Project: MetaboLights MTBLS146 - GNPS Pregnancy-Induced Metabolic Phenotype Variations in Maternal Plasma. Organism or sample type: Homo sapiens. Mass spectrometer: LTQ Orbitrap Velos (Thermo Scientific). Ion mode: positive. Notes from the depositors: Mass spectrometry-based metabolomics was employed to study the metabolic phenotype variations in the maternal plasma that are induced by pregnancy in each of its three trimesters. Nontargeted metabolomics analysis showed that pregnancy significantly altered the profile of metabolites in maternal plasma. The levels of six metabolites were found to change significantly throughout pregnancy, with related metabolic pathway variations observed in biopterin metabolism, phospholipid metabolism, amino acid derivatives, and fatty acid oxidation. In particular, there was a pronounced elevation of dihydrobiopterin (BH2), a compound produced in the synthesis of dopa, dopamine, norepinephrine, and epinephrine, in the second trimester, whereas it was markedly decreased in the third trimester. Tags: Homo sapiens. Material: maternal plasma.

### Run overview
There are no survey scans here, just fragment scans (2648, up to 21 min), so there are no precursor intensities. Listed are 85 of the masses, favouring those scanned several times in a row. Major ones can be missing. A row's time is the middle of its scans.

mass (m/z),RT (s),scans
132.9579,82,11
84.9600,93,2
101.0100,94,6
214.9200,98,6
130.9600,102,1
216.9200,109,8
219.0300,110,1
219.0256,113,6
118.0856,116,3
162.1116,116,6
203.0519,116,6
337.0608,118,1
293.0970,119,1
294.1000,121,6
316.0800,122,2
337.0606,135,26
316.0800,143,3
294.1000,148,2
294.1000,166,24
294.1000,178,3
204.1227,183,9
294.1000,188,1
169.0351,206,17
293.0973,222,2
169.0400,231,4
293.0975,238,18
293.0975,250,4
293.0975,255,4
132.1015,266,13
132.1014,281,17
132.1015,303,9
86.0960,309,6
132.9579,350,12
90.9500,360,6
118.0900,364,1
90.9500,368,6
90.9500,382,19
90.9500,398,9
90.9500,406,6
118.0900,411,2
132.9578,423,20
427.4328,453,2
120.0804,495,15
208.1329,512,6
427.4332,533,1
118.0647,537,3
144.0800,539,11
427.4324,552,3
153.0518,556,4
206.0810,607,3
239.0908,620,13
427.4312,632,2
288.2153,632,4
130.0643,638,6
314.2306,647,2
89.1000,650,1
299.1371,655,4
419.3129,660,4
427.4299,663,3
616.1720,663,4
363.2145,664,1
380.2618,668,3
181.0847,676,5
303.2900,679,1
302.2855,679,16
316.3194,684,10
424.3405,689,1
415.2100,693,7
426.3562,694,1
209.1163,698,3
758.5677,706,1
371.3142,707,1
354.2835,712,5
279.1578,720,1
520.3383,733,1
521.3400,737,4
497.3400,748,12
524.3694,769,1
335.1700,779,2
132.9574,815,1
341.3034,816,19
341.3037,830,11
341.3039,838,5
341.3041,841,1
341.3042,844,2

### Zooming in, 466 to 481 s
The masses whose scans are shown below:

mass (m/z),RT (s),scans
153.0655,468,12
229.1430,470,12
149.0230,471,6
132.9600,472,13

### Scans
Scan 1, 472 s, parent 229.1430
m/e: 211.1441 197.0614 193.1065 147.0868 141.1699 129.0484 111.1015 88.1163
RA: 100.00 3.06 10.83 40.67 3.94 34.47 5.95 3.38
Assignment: Best ion formula, uncertain: C12H21O4+. This scan alone may not settle the call. Much of the strong signal is not assigned to this ion.

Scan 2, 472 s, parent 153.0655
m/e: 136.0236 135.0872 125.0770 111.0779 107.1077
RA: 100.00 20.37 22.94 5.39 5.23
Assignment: Best ion formula, uncertain: C7H9N2O2+. This scan alone may not settle the call. Much of the strong signal is not assigned to this ion.

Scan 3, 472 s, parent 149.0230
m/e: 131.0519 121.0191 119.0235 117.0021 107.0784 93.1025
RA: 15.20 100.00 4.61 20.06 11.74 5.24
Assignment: Best ion formula, uncertain: C8H5O3+. This scan alone may not settle the call. Much of the strong signal is not assigned to this ion.

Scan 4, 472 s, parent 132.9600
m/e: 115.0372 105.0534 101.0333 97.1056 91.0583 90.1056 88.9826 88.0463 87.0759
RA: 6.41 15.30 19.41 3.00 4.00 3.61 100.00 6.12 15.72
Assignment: Likely inorganic or metal-containing ion. This scan alone may not settle the call.

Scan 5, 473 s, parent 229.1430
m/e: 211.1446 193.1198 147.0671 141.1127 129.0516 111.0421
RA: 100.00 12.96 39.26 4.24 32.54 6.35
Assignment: Best ion formula, uncertain: C12H21O4+. This scan alone may not settle the call. Much of the strong signal is not assigned to this ion.

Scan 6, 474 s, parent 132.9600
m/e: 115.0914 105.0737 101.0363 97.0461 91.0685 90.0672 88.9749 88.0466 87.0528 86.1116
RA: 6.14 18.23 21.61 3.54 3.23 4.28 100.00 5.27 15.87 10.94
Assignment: Likely inorganic or metal-containing ion. This scan alone may not settle the call.

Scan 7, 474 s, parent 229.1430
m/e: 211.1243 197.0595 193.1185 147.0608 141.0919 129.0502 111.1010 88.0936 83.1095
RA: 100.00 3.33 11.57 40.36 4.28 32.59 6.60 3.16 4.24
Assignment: The ion is C12H21O4+. This scan alone may not settle the call. Much of the strong signal is not assigned to this ion.

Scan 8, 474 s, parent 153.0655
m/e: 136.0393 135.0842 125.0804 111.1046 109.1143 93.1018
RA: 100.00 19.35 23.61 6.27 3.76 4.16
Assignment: [M+H]+ of C7H8N2O2; a weak lead is N1-Methyl-4-pyridone-3-carboxamide, Cn1ccc(=O)c(C(N)=O)c1 or something close to it.
Candidates for C7H8N2O2 [M+H]+, with the chance of each:
- N1-Methyl-4-pyridone-3-carboxamide, Cn1ccc(=O)c(C(N)=O)c1, p=0.44
- other, p=0.56

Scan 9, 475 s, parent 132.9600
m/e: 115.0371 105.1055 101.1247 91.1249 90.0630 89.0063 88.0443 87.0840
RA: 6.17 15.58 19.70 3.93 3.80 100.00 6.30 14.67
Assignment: Likely inorganic or metal-containing ion. This scan alone may not settle the call.

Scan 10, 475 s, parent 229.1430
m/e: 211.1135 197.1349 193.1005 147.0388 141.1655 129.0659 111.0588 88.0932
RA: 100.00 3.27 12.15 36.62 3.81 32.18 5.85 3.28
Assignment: Best ion formula, uncertain: C12H21O4+. This scan alone may not settle the call. Much of the strong signal is not assigned to this ion.

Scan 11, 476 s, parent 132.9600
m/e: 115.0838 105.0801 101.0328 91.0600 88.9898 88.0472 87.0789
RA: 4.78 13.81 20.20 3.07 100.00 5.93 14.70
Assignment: Likely inorganic or metal-containing ion. This scan alone may not settle the call.

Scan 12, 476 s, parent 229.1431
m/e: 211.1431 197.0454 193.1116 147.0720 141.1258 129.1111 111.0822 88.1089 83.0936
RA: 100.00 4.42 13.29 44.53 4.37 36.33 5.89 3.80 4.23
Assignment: Best ion formula, uncertain: C12H21O4+. This scan alone may not settle the call. Much of the strong signal is not assigned to this ion.

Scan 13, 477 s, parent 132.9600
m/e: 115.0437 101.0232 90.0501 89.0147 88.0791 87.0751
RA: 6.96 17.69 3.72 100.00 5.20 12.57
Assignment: Likely inorganic or metal-containing ion. This scan alone may not settle the call.

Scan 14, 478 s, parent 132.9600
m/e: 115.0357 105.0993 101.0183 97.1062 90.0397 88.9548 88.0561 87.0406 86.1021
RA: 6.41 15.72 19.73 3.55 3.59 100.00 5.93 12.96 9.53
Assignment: Likely inorganic or metal-containing ion. This scan alone may not settle the call.

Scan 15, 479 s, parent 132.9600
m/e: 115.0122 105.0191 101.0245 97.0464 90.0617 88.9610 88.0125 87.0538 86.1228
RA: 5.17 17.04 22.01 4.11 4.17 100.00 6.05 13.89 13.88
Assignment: Likely inorganic or metal-containing ion. This scan alone may not settle the call.

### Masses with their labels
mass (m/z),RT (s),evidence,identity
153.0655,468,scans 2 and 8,"tentatively N1-Methyl-4-pyridone-3-carboxamide or an isomer, C7H8N2O2 [M+H]+"
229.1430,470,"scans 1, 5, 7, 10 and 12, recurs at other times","tentatively C12H21O4+ (the spectrum may be mixed) (perhaps background, or a peak's tail)"
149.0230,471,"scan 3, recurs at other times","tentatively C8H5O3+ (the spectrum may be mixed) (perhaps background, or a peak's tail)"
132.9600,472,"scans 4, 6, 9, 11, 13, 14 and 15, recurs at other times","probably an inorganic or metal-containing ion (perhaps background, or a peak's tail)"